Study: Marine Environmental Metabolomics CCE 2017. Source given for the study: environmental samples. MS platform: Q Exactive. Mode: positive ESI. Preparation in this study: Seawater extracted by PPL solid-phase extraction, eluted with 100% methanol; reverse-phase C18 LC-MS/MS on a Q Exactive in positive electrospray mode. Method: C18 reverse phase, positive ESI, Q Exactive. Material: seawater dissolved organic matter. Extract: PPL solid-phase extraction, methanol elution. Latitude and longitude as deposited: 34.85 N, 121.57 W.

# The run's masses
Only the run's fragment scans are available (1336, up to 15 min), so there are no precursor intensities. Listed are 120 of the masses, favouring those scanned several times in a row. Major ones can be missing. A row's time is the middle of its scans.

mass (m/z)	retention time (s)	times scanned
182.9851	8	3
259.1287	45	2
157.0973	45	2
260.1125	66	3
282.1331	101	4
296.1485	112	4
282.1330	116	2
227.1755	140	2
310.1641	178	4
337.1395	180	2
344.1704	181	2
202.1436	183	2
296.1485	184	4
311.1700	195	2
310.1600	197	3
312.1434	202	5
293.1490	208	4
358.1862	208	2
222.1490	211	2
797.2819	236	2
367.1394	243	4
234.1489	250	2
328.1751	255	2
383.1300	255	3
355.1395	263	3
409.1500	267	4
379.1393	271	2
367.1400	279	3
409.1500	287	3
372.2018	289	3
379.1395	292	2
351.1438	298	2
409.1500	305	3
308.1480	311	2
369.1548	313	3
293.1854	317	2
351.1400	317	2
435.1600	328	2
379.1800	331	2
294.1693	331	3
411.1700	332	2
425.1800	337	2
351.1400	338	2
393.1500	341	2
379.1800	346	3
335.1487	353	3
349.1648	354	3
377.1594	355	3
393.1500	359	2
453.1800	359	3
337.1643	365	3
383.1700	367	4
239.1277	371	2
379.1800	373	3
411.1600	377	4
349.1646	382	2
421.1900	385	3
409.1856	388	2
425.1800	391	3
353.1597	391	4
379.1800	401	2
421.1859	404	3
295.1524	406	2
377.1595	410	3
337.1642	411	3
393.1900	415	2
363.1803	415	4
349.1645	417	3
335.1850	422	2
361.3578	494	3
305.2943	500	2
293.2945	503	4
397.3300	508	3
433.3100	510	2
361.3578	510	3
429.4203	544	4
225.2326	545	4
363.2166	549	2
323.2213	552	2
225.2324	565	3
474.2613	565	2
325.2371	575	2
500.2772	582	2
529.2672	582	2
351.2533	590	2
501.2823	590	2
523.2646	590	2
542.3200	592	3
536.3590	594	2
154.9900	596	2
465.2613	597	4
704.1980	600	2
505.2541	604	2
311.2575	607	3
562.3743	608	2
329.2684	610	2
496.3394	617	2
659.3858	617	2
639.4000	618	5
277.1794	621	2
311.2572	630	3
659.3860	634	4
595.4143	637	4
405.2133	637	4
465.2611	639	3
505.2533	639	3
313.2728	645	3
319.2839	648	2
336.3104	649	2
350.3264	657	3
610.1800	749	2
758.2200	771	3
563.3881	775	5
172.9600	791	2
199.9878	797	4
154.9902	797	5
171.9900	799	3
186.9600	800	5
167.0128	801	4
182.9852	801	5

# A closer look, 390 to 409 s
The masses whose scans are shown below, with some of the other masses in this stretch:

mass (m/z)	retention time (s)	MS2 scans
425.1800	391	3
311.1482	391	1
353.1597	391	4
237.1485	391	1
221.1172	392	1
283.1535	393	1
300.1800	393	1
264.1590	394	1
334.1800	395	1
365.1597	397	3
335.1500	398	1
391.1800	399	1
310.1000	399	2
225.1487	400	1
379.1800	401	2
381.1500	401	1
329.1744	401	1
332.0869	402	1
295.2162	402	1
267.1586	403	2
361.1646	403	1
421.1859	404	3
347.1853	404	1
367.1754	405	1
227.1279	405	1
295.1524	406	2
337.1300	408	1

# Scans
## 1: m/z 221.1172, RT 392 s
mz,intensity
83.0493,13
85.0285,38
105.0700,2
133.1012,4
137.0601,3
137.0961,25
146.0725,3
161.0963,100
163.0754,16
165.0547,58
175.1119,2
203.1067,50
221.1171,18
The ion is C13H17O3+.
Fragment ions:
  83.0493 C5H7O+ (C8H10O2 lost)
  85.0285 C4H5O2+ (C9H12O lost)
  137.0961 C9H13O+ (C4H4O2 lost)
  161.0963 C11H13O+ (C2H4O2 lost)
  163.0754 C10H11O2+ (C3H6O lost)
  165.0547 C9H9O3+ (C4H8 lost)
  203.1067 C13H15O2+ (H2O lost)
  221.1171 precursor

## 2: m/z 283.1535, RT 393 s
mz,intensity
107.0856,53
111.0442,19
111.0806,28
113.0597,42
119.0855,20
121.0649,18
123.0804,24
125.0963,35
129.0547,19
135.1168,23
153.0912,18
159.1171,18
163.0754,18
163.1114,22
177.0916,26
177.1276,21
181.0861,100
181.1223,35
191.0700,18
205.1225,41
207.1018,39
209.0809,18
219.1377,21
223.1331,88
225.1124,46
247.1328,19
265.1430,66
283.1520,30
The ion is C15H23O5+.
Fragment ions:
  107.0856 C8H11+ (C7H12O5 lost)
  111.0442 C6H7O2+ (C9H16O3 lost)
  111.0806 C7H11O+ (C8H12O4 lost)
  113.0597 C6H9O2+ (C9H14O3 lost)
  119.0855 C9H11+ (C6H12O5 lost)
  121.0649 C8H9O+ (C7H14O4 lost)
  123.0804 C8H11O+ (C7H12O4 lost)
  125.0963 C8H13O+ (C7H10O4 lost)
  129.0547 C6H9O3+ (C9H14O2 lost)
  135.1168 C10H15+ (C5H8O5 lost)
  153.0912 C9H13O2+ (C6H10O3 lost)
  159.1171 C12H15+ (C3H8O5 lost)
  163.0754 C10H11O2+ (C5H12O3 lost)
  163.1114 C11H15O+ (C4H8O4 lost)
  177.0916 C11H13O2+ (C4H10O3 lost)
  177.1276 C12H17O+ (C3H6O4 lost)
  181.0861 C10H13O3+ (C5H10O2 lost)
  181.1223 C11H17O2+ (C4H6O3 lost)
  205.1225 C13H17O2+ (C2H6O3 lost)
  207.1018 C12H15O3+ (C3H8O2 lost)
  209.0809 C11H13O4+ (C4H10O lost)
  219.1377 C14H19O2+ (CH2O2 + H2O lost)
  223.1331 C13H19O3+ (C2H4O2 lost)
  225.1124 C12H17O4+ (C3H6O lost)
  247.1328 C15H19O3+ (2 H2O lost)
  265.1430 C15H21O4+ (H2O lost)
  283.1520 precursor

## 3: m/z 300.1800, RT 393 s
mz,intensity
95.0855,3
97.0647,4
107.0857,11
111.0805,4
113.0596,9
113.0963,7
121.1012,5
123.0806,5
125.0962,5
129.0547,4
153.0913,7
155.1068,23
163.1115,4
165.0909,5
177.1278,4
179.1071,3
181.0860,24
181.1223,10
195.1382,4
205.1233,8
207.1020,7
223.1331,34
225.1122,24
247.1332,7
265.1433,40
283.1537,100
Ion C15H26NO5+, likely [M+NH4]+ of C15H22O5; structure open.
Fragment ions:
  97.0647 C6H9O+
  107.0857 C8H11+ (C7H15NO5 lost)
  111.0805 C7H11O+ (C8H15NO4 lost)
  113.0596 C6H9O2+ (C9H17NO3 lost)
  113.0963 C7H13O+ (C8H13NO4 lost)
  121.1012 C9H13+ (C6H13NO5 lost)
  123.0806 C8H11O+ (C7H15NO4 lost)
  125.0962 C8H13O+ (C7H13NO4 lost)
  153.0913 C9H13O2+ (C6H13NO3 lost)
  155.1068 C9H15O2+ (C6H11NO3 lost)
  163.1115 C11H15O+ (C4H11NO4 lost)
  165.0909 C10H13O2+ (C5H13NO3 lost)
  181.0860 C10H13O3+ (C5H13NO2 lost)
  181.1223 C11H17O2+ (C4H9NO3 lost)
  205.1233 C13H17O2+
  207.1020 C12H15O3+
  223.1331 C13H19O3+ (C2H7NO2 lost)
  225.1122 C12H17O4+ (C3H9NO lost)
  247.1332 C15H19O3+ (2 H2O + NH3 lost)
  265.1433 C15H21O4+ (H2O + NH3 lost)
  283.1537 C15H23O5+ (NH3 lost)

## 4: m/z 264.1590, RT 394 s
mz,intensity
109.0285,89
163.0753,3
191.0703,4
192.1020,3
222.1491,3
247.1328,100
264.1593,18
The ion is C15H22NO3+.
Fragment ions:
  109.0285 C6H5O2+ (C9H17NO lost)
  247.1328 C15H19O3+ (NH3 lost)
  264.1593 precursor

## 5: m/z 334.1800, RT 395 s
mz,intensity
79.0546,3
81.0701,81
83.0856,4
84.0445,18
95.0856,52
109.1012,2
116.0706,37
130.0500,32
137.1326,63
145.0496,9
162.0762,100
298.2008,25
Fragments with one fitting formula: 162.0762 C6H12NO4+, 145.0496 C6H9O4+, 137.1326 C10H17+, 130.0500 C5H8NO3+, 116.0706 C5H10NO2+, 95.0856 C7H11+, 84.0445 C4H6NO+, 81.0701 C6H9+. No formula scored well. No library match.

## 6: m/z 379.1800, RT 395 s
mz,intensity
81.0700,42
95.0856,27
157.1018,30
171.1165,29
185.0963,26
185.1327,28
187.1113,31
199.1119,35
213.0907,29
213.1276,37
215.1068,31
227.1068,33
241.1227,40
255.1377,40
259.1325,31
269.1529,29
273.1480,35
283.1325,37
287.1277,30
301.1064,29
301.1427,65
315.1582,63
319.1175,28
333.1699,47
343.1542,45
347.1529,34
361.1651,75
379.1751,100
Probably not a sample metabolite as such: calcium adduct ion, CaC16H34NO4Cl+.

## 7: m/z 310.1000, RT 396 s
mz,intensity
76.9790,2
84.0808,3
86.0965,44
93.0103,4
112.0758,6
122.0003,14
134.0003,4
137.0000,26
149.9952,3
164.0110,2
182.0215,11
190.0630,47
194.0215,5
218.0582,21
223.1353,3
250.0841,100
Fragments with one fitting formula: 112.0758 C6H10NO+, 86.0965 C5H12N+. No formula scored well. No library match.

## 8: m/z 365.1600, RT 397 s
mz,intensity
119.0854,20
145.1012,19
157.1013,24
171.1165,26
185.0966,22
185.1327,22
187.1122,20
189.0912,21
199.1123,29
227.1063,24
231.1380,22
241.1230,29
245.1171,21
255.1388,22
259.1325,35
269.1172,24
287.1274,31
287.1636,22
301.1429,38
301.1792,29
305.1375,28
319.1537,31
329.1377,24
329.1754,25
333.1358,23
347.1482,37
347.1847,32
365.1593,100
Tentative composition C19H25O7+.
Fragment ions:
  119.0854 C9H11+
  145.1012 C11H13+
  157.1013 C12H13+
  171.1165 C13H15+ (C6H10O7 lost)
  185.0966 C13H13O+ (C6H12O6 lost)
  185.1327 C14H17+ (C5H8O7 lost)
  187.1122 C13H15O+ (C6H10O6 lost)
  189.0912 C12H13O2+ (C7H12O5 lost)
  199.1123 C14H15O+ (C5H10O6 lost)
  227.1063 C15H15O2+ (C4H10O5 lost)
  231.1380 C15H19O2+ (C4H6O5 lost)
  241.1230 C16H17O2+ (C3H8O5 lost)
  245.1171 C15H17O3+ (C4H8O4 lost)
  255.1388 C17H19O2+ (C2H6O5 lost)
  259.1325 C16H19O3+ (C3H6O4 lost)
  269.1172 C17H17O3+
  287.1274 C17H19O4+ (C2H6O3 lost)
  287.1636 C18H23O3+ (CH2O4 lost)
  301.1429 C18H21O4+ (CH2O2 + H2O lost)
  305.1375 C17H21O5+ (C2H4O2 lost)
  319.1537 C18H23O5+ (CH2O2 lost)
  329.1377 C19H21O5+ (2 H2O lost)
  347.1482 C19H23O6+ (H2O lost)
  365.1593 precursor

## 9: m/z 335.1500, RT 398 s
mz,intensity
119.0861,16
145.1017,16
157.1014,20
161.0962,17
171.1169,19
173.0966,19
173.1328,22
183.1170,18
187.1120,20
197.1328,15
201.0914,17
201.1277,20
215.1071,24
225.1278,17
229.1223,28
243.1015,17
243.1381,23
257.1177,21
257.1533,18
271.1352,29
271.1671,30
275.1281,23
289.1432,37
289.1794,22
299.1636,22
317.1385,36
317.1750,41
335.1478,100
Ion C18H23O6+, likely [M+H]+ of C18H22O6; structure open.
Fragment ions:
  119.0861 C9H11+
  145.1017 C11H13+ (C7H10O6 lost)
  157.1014 C12H13+ (C6H10O6 lost)
  161.0962 C11H13O+ (C7H10O5 lost)
  171.1169 C13H15+ (C5H8O6 lost)
  173.0966 C12H13O+ (C6H10O5 lost)
  173.1328 C13H17+ (C5H6O6 lost)
  183.1170 C14H15+ (C4H8O6 lost)
  187.1120 C13H15O+ (C5H8O5 lost)
  197.1328 C15H17+ (C3H6O6 lost)
  201.0914 C13H13O2+ (C5H10O4 lost)
  201.1277 C14H17O+ (C4H6O5 lost)
  215.1071 C14H15O2+ (C4H8O4 lost)
  225.1278 C16H17O+ (C2H6O5 lost)
  229.1223 C15H17O2+ (C3H6O4 lost)
  243.1015 C15H15O3+ (C3H8O3 lost)
  243.1381 C16H19O2+ (C2H4O4 lost)
  257.1177 C16H17O3+ (C2H6O3 lost)
  257.1533 C17H21O2+ (CH2O4 lost)
  275.1281 C16H19O4+ (C2H4O2 lost)
  289.1432 C17H21O4+ (CH2O2 lost)
  317.1385 C18H21O5+ (H2O lost)
  335.1478 precursor

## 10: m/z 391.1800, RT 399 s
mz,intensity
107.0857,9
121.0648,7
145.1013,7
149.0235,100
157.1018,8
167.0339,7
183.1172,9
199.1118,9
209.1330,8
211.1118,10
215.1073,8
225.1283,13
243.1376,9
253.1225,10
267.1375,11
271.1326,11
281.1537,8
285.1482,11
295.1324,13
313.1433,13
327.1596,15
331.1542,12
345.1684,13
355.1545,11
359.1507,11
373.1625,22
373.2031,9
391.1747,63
Fragments with one fitting formula: 157.1018 C12H13+, 145.1013 C11H13+, 121.0648 C8H9O+, 107.0857 C8H11+. No formula scored well. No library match.

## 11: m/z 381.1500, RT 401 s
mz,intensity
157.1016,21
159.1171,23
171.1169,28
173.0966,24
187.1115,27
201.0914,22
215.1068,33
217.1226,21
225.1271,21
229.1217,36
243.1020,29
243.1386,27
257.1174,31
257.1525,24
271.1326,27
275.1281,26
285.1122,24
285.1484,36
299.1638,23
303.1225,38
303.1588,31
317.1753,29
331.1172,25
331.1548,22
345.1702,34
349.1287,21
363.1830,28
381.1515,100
Probably not a sample metabolite as such: calcium adduct ion, CaC14H31NO6S+.

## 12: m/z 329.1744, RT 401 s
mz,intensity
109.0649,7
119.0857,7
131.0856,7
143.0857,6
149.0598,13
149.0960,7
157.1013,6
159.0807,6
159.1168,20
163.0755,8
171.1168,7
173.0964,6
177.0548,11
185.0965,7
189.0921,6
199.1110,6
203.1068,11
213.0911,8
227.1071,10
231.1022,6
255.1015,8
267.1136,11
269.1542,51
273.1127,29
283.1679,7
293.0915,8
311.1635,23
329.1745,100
The ion is C20H25O4+.
Fragment ions:
  109.0649 C7H9O+
  119.0857 C9H11+
  131.0856 C10H11+ (C10H14O4 lost)
  143.0857 C11H11+ (C9H14O4 lost)
  149.0598 C9H9O2+ (C11H16O2 lost)
  149.0960 C10H13O+ (C10H12O3 lost)
  157.1013 C12H13+ (C8H12O4 lost)
  159.0807 C11H11O+ (C9H14O3 lost)
  159.1168 C12H15+ (C8H10O4 lost)
  163.0755 C10H11O2+ (C10H14O2 lost)
  171.1168 C13H15+ (C7H10O4 lost)
  173.0964 C12H13O+ (C8H12O3 lost)
  177.0548 C10H9O3+ (C10H16O lost)
  185.0965 C13H13O+ (C7H12O3 lost)
  189.0921 C12H13O2+ (C8H12O2 lost)
  199.1110 C14H15O+ (C6H10O3 lost)
  203.1068 C13H15O2+ (C7H10O2 lost)
  213.0911 C14H13O2+ (C6H12O2 lost)
  227.1071 C15H15O2+ (C5H10O2 lost)
  231.1022 C14H15O3+ (C6H10O lost)
  255.1015 C16H15O3+ (C4H10O lost)
  269.1542 C18H21O2+ (C2H4O2 lost)
  273.1127 C16H17O4+ (C4H8 lost)
  311.1635 C20H23O3+ (H2O lost)
  329.1745 precursor

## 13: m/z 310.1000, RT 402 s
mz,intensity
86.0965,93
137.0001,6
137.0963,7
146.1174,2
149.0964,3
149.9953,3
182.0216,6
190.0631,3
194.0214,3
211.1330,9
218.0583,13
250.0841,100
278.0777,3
Fragments with one fitting formula: 86.0965 C5H12N+. No formula scored well. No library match.

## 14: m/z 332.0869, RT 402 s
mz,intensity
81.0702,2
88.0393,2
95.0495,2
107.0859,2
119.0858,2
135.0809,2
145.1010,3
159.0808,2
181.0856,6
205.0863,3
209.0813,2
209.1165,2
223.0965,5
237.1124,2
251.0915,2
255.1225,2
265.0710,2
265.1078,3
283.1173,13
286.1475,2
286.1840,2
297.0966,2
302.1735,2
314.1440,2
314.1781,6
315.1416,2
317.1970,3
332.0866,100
Fragments with one fitting formula: 135.0809 C9H11O+, 119.0858 C9H11+, 107.0859 C8H11+, 95.0495 C6H7O+, 88.0393 C3H6NO2+, 81.0702 C6H9+. No formula scored well. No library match.

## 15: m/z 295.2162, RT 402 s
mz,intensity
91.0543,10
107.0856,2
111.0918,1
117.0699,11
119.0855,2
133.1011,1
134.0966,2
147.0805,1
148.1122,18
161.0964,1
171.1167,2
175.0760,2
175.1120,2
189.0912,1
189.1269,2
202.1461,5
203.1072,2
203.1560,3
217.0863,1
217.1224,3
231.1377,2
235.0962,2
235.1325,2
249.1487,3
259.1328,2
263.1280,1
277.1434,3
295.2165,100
The ion is C20H27N2+.
Fragment ions:
  91.0543 C7H7+
  107.0856 C8H11+ (C12H16N2 lost)
  111.0918 C6H11N2+ (C14H16 lost)
  117.0699 C9H9+ (C11H18N2 lost)
  119.0855 C9H11+ (C11H16N2 lost)
  133.1011 C10H13+ (C10H14N2 lost)
  134.0966 C9H12N+ (C11H15N lost)
  148.1122 C10H14N+ (C10H13N lost)
  171.1167 C13H15+ (C7H12N2 lost)
  202.1461 C13H18N2+•
  295.2165 precursor

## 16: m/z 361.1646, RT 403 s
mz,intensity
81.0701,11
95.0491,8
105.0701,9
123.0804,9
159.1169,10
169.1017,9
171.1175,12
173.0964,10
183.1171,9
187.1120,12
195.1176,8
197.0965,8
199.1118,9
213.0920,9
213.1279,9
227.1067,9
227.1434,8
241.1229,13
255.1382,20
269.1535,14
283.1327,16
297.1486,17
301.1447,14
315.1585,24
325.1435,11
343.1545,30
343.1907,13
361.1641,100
The ion is C20H25O6+.
Fragment ions:
  81.0701 C6H9+
  95.0491 C6H7O+
  105.0701 C8H9+
  123.0804 C8H11O+
  159.1169 C12H15+
  169.1017 C13H13+ (C7H12O6 lost)
  171.1175 C13H15+ (C7H10O6 lost)
  173.0964 C12H13O+ (C8H12O5 lost)
  183.1171 C14H15+ (C6H10O6 lost)
  187.1120 C13H15O+ (C7H10O5 lost)
  195.1176 C15H15+ (C5H10O6 lost)
  197.0965 C14H13O+ (C6H12O5 lost)
  199.1118 C14H15O+ (C6H10O5 lost)
  213.0920 C14H13O2+ (C6H12O4 lost)
  213.1279 C15H17O+ (C5H8O5 lost)
  227.1067 C15H15O2+ (C5H10O4 lost)
  227.1434 C16H19O+ (C4H6O5 lost)
  241.1229 C16H17O2+ (C4H8O4 lost)
  255.1382 C17H19O2+ (C3H6O4 lost)
  269.1535 C18H21O2+ (C2H4O4 lost)
  283.1327 C18H19O3+ (C2H6O3 lost)
  297.1486 C19H21O3+ (CH2O2 + H2O lost)
  301.1447 C18H21O4+ (C2H4O2 lost)
  315.1585 C19H23O4+ (CH2O2 lost)
  325.1435 C20H21O4+ (2 H2O lost)
  343.1545 C20H23O5+ (H2O lost)
  361.1641 precursor

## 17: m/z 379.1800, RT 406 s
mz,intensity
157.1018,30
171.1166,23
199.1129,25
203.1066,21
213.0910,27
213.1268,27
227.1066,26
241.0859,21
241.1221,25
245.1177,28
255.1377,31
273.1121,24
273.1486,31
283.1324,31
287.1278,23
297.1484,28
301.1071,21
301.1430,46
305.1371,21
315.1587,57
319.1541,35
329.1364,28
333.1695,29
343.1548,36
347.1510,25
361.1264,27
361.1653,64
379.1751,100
Probably not a sample metabolite as such: calcium adduct ion, CaC16H34NO4Cl+.

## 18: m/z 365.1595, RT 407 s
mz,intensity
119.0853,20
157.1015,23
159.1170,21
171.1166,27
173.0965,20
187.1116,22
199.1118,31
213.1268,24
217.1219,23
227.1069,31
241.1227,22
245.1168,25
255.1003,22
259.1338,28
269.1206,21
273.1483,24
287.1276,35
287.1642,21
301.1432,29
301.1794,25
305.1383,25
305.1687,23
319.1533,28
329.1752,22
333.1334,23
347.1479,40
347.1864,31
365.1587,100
Ion C19H25O7+, likely [M+H]+ of C19H24O7; structure open.
Fragment ions:
  119.0853 C9H11+
  157.1015 C12H13+
  159.1170 C12H15+
  171.1166 C13H15+ (C6H10O7 lost)
  173.0965 C12H13O+ (C7H12O6 lost)
  187.1116 C13H15O+ (C6H10O6 lost)
  199.1118 C14H15O+ (C5H10O6 lost)
  213.1268 C15H17O+ (C4H8O6 lost)
  217.1219 C14H17O2+ (C5H8O5 lost)
  227.1069 C15H15O2+ (C4H10O5 lost)
  241.1227 C16H17O2+ (C3H8O5 lost)
  245.1168 C15H17O3+ (C4H8O4 lost)
  259.1338 C16H19O3+ (C3H6O4 lost)
  273.1483 C17H21O3+ (C2H4O4 lost)
  287.1276 C17H19O4+ (C2H6O3 lost)
  287.1642 C18H23O3+ (CH2O4 lost)
  301.1432 C18H21O4+ (CH2O2 + H2O lost)
  305.1383 C17H21O5+ (C2H4O2 lost)
  319.1533 C18H23O5+ (CH2O2 lost)
  333.1334 C18H21O6+ (CH4O lost)
  347.1479 C19H23O6+ (H2O lost)
  365.1587 precursor

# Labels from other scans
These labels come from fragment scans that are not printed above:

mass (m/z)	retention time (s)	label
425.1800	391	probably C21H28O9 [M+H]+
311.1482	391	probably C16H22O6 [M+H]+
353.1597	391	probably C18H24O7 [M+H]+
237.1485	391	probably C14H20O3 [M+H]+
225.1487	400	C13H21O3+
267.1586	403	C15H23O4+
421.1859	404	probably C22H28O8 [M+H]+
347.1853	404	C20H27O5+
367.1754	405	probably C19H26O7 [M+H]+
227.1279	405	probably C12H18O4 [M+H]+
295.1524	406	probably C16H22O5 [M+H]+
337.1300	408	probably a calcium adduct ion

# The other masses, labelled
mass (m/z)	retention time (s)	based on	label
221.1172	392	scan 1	C13H17O3+
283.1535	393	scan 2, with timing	probably [M+H]+ of the molecule that gives 300.1800 (C15H22O5)
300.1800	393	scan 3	probably C15H22O5 [M+NH4]+
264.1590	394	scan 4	C15H22NO3+
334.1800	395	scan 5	unlabelled
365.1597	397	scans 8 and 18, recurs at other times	probably C19H24O7 [M+H]+ (perhaps background, or a peak's tail)
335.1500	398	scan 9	probably C18H22O6 [M+H]+
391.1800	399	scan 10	unlabelled
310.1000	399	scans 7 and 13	unlabelled
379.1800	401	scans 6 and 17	probably a calcium adduct ion
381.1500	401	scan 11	probably a calcium adduct ion
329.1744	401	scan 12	C20H25O4+
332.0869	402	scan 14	unlabelled
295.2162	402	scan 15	C20H27N2+
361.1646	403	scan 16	C20H25O6+

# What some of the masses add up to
- At 393 s, 2 masses probably come from one molecule, C15H22O5: 300.1800 [M+NH4]+ and 283.1535 [M+H]+.